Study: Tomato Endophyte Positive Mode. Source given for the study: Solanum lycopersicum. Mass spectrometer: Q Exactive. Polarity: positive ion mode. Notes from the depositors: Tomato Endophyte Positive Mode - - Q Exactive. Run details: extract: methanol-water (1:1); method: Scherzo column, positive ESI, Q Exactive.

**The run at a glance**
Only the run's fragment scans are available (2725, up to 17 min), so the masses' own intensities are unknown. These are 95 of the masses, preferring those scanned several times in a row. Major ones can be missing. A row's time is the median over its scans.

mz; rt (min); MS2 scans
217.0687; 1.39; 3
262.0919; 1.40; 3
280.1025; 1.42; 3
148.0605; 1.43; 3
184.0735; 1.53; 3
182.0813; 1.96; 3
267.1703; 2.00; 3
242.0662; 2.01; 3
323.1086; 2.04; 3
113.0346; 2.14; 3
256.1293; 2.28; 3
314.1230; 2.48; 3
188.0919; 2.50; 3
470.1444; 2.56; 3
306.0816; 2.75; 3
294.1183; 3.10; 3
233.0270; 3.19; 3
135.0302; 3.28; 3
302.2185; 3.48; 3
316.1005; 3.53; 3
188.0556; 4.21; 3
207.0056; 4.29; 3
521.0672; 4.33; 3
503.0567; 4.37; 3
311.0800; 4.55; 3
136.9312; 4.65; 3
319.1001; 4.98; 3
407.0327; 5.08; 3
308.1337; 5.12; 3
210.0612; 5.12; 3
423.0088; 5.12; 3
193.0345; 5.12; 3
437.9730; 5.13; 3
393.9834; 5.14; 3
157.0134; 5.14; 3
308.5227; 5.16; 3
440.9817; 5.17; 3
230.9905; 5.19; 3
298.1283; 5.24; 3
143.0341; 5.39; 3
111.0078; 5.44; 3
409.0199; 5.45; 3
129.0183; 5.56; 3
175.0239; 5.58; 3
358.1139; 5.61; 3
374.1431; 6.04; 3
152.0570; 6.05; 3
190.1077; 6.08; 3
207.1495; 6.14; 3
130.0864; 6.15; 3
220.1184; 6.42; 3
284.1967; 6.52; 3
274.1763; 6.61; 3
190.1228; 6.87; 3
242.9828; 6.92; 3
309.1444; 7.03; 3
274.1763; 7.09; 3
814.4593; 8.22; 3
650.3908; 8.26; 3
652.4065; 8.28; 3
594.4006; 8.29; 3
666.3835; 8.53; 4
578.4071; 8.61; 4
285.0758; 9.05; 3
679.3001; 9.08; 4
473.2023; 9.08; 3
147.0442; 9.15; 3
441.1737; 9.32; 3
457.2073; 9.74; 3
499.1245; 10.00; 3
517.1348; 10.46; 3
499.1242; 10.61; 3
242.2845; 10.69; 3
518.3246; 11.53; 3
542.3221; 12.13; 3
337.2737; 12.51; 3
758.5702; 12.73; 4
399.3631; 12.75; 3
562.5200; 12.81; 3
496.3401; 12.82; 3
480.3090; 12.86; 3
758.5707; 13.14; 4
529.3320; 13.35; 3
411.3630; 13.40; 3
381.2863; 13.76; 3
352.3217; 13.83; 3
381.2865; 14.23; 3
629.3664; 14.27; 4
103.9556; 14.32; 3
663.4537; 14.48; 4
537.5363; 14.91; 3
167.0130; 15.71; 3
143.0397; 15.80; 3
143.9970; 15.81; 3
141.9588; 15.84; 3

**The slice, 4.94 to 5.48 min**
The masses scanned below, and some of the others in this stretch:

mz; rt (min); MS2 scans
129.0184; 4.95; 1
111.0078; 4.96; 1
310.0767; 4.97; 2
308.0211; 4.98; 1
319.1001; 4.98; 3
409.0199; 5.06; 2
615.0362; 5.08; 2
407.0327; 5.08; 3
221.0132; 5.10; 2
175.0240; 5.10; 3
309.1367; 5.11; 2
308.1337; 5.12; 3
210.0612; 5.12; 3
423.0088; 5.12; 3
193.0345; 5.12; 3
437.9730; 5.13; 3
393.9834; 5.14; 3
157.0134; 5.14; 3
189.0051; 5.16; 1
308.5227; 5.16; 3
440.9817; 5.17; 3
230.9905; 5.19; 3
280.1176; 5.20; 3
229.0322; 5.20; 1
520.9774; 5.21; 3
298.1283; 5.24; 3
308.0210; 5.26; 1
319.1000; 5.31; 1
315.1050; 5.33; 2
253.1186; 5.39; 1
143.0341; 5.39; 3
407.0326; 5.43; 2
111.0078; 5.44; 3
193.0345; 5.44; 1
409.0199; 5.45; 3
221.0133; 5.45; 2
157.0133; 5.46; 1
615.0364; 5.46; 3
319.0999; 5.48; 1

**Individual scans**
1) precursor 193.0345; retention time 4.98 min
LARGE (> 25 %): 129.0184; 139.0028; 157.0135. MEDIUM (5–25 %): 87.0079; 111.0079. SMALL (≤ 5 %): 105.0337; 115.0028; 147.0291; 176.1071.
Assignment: Losses: H4O2 (two waters) to 157.0135. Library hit: Citric acid; C6H8O7; [M+H]+; O=C(O)CC(O)(CC(=O)O)C(=O)O. Compound class: Carboxylic acids and derivatives.

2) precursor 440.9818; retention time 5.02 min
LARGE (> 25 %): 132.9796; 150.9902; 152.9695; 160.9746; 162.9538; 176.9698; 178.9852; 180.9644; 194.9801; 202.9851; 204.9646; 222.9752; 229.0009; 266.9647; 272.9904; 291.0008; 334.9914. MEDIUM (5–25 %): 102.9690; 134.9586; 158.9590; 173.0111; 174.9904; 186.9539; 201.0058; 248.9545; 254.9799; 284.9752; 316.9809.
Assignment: Reads as inorganic or metal-containing ion.

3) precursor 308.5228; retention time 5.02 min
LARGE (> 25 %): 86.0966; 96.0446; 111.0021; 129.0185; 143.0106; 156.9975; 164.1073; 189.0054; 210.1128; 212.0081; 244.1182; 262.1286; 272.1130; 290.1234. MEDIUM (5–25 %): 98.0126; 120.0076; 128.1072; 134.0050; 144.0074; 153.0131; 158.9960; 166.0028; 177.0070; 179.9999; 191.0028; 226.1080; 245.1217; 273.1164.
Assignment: Low-mass fragments fit 96.0446 C5H6NO+, 86.0966 C5H12N+.

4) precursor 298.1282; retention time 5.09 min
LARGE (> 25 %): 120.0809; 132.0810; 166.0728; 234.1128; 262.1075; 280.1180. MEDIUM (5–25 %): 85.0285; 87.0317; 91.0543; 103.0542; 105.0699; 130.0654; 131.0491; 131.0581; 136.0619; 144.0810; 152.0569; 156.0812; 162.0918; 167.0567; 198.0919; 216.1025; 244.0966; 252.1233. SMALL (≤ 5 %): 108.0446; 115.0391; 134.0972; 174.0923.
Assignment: Peaks explained: 280.1180 C14H18NO5+, 234.1128 C13H16NO3+. Ion C14H20NO6+, likely [M+H]+ of C14H19NO6; structure open. Likely class: Carboxylic acids and derivatives.
Ranked candidates for C14H19NO6 [M+H]+:
0.17 O=C(O)C(Cc1ccccc1)NCC(=O)C(O)C(O)CO
0.14 O=C(O)C(Cc1ccccc1)NCC1(O)OCC(O)C1O
0.69 other

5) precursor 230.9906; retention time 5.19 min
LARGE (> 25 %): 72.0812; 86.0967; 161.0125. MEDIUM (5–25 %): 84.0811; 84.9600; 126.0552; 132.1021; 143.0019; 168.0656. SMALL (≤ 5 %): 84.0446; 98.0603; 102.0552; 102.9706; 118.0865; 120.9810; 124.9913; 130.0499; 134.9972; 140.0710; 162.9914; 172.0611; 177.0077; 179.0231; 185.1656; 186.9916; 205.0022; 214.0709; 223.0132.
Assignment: This mass peaks at the same time as that of scan 1, and the two masses fit one molecule, C6H8O7, as [M+H]+ there and [M+K]+ here. Going by this scan only: Unknown.

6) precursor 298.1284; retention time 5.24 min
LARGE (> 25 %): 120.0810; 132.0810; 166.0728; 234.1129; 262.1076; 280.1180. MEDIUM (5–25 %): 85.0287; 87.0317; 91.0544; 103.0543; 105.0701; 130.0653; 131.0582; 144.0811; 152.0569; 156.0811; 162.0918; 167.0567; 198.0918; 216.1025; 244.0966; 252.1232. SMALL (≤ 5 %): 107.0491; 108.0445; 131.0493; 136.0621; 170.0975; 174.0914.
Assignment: Fragments: 280.1180 C14H18NO5+, 262.1076 C14H16NO4+, 234.1129 C13H16NO3+, 132.0810 C9H10N+, 120.0810 C8H10N+, 91.0544 C7H7+. Ion C14H20NO6+, likely [M+H]+ of C14H19NO6; structure open. Likely class: Carboxylic acids and derivatives.
Ranked candidates for C14H19NO6 [M+H]+:
0.17 O=C(O)C(Cc1ccccc1)NCC(=O)C(O)C(O)CO
0.14 O=C(O)C(Cc1ccccc1)NCC1(O)OCC(O)C1O
0.69 other

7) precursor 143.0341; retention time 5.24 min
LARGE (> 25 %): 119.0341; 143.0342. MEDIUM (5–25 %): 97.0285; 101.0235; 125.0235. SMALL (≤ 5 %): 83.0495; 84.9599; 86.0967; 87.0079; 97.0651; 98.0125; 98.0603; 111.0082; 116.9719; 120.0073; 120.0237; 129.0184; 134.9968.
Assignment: Peaks explained: 125.0235 C6H5O3+, 101.0235 C4H5O3+, 97.0285 C5H5O2+. Ion formula C6H7O4+; adduct and structure open.

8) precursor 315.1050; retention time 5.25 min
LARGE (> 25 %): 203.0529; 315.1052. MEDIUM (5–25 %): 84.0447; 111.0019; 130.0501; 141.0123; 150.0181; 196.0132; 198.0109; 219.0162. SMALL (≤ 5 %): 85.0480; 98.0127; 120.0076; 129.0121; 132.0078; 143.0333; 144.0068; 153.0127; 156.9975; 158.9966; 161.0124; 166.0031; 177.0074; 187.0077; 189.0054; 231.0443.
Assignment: Tentative composition C12H20NaO8+. This ion alone may not settle the call.

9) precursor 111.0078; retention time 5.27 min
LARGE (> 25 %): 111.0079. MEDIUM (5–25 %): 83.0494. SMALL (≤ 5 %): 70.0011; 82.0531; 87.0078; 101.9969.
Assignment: Ion formula C5H3O3+; adduct and structure open. May be an in-source fragment.

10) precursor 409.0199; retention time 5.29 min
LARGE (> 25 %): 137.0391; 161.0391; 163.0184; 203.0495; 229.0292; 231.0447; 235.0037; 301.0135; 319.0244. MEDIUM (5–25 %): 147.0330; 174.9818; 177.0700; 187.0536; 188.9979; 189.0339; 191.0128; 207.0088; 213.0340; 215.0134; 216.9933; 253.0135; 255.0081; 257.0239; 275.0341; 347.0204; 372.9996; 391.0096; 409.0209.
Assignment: Reads as metal adduct ion.

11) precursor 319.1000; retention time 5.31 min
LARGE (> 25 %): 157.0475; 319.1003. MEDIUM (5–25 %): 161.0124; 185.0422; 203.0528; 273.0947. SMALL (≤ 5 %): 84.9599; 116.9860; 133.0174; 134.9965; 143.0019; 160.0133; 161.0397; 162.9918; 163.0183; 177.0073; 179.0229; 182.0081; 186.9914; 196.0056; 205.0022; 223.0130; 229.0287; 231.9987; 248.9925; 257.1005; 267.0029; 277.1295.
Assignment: Ion C11H20NaO9+, likely [M+Na]+ of C11H20O9; structure open.

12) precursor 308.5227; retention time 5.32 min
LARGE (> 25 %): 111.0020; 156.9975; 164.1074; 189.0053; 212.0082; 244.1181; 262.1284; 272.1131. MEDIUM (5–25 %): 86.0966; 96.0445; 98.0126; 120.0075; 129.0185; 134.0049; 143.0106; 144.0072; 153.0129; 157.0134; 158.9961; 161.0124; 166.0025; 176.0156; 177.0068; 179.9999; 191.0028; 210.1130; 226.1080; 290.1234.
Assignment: Low-mass fragments fit 96.0445 C5H6NO+, 86.0966 C5H12N+.

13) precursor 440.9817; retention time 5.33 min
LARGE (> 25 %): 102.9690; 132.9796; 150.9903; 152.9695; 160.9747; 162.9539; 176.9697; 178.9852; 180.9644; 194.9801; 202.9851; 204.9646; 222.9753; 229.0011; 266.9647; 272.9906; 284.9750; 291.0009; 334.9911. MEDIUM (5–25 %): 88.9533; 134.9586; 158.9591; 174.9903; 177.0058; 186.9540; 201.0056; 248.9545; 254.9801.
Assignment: Reads as inorganic or metal-containing ion.

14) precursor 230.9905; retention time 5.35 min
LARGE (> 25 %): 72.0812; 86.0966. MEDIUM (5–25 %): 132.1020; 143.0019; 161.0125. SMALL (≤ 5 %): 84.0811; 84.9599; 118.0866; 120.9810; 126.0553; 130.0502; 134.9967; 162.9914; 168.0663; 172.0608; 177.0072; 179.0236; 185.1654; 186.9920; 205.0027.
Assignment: This mass peaks at the same time as that of scan 1, and the two masses fit one molecule, C6H8O7, as [M+H]+ there and [M+K]+ here. Going by this scan only: Unassigned.

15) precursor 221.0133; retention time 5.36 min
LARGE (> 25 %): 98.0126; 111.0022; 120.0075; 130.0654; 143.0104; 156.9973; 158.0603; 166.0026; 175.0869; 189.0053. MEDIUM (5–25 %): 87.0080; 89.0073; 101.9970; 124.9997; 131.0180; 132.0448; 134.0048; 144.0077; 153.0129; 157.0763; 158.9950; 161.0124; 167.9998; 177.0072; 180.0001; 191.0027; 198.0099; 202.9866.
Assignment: Losses from the precursor: CH2O2 + H2O to 156.9973. Low-mass fragments fit 87.0080 C3H3O3+.

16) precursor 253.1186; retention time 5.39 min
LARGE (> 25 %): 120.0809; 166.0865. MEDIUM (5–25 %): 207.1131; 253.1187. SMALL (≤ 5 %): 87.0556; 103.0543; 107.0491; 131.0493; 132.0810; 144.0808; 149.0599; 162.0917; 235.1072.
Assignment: Fragments: 207.1131 C11H15N2O2+, 166.0865 C9H12NO2+, 120.0809 C8H10N+. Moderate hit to Ser-phe, O=C(O)C(Cc1ccccc1)NC(=O)C(N)CO; C12H16N2O4 as [M+H]+. The formula is firmer than the structure. Belongs to Organic acids and derivatives / Carboxylic acids and derivatives.

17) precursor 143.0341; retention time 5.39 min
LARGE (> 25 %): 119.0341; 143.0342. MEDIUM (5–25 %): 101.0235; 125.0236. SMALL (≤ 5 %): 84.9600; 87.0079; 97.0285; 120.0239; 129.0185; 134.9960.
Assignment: Peaks explained: 125.0236 C6H5O3+, 101.0235 C4H5O3+, 87.0079 C3H3O3+. Ion formula C6H7O4+; adduct and structure open.

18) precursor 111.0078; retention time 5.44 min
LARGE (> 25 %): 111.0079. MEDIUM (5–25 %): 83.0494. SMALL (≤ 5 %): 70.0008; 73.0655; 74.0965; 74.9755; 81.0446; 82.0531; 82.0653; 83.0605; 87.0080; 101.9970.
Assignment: Ion formula C5H3O3+; adduct and structure open. May be an in-source fragment.

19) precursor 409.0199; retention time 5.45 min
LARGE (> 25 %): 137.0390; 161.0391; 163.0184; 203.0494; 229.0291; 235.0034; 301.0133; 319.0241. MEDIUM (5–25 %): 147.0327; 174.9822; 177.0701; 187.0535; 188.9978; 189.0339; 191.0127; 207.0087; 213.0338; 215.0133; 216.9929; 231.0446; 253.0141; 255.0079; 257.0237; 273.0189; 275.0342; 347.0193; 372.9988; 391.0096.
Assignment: Reads as metal adduct ion.

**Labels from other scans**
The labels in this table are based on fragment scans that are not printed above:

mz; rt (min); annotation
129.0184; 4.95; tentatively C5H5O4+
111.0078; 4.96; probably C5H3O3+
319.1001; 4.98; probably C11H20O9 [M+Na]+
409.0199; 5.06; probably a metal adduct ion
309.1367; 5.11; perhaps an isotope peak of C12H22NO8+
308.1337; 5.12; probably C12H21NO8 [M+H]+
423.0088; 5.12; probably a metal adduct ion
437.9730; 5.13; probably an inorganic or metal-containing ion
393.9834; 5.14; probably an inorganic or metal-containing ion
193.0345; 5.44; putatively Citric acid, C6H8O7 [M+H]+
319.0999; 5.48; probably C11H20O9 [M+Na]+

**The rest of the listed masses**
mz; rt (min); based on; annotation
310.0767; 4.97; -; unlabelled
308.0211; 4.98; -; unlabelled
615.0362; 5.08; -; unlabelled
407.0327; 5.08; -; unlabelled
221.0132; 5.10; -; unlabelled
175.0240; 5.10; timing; probably [M+H-H2O]+ of the molecule that gives 193.0345 (putatively Citric acid)
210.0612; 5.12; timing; probably [M+NH4]+ of the molecule that gives 193.0345 (putatively Citric acid)
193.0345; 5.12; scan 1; putatively Citric acid, C6H8O7 [M+H]+
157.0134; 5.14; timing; probably [M+H-2H2O]+ of the molecule that gives 193.0345 (putatively Citric acid)
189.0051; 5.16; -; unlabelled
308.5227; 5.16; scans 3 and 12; unlabelled
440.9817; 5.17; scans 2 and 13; probably an inorganic or metal-containing ion
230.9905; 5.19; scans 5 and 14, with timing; probably [M+K]+ of the molecule that gives 193.0345 (putatively Citric acid)
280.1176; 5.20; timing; probably [M+H-H2O]+ of the molecule that gives 298.1283 (C14H19NO6)
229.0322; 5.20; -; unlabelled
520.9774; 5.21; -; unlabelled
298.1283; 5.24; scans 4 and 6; probably C14H19NO6 [M+H]+
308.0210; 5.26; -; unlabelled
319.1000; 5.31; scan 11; probably C11H20O9 [M+Na]+
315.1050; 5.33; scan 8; tentatively C12H20NaO8+
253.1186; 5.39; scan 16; tentatively Ser-phe or an isomer, C12H16N2O4 [M+H]+
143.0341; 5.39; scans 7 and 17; probably C6H7O4+
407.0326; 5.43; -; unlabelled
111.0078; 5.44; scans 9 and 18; probably C5H3O3+
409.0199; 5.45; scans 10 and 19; probably a metal adduct ion
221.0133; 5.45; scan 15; unlabelled
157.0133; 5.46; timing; probably [M+H-2H2O]+ of the molecule that gives 193.0345 (putatively Citric acid)
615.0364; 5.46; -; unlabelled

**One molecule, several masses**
- At 5.12 min, 5 masses probably come from one molecule, putatively Citric acid (C6H8O7): 193.0345 [M+H]+, 210.0612 [M+NH4]+, 230.9905 [M+K]+, 175.0240 [M+H-H2O]+ and 157.0134 [M+H-2H2O]+.
- At 5.24 min, 2 masses probably come from one molecule, C14H19NO6: 298.1283 [M+H]+ and 280.1176 [M+H-H2O]+.
- At 5.44 min, 2 masses probably come from one molecule, putatively Citric acid (C6H8O7): 193.0345 [M+H]+ and 157.0133 [M+H-2H2O]+.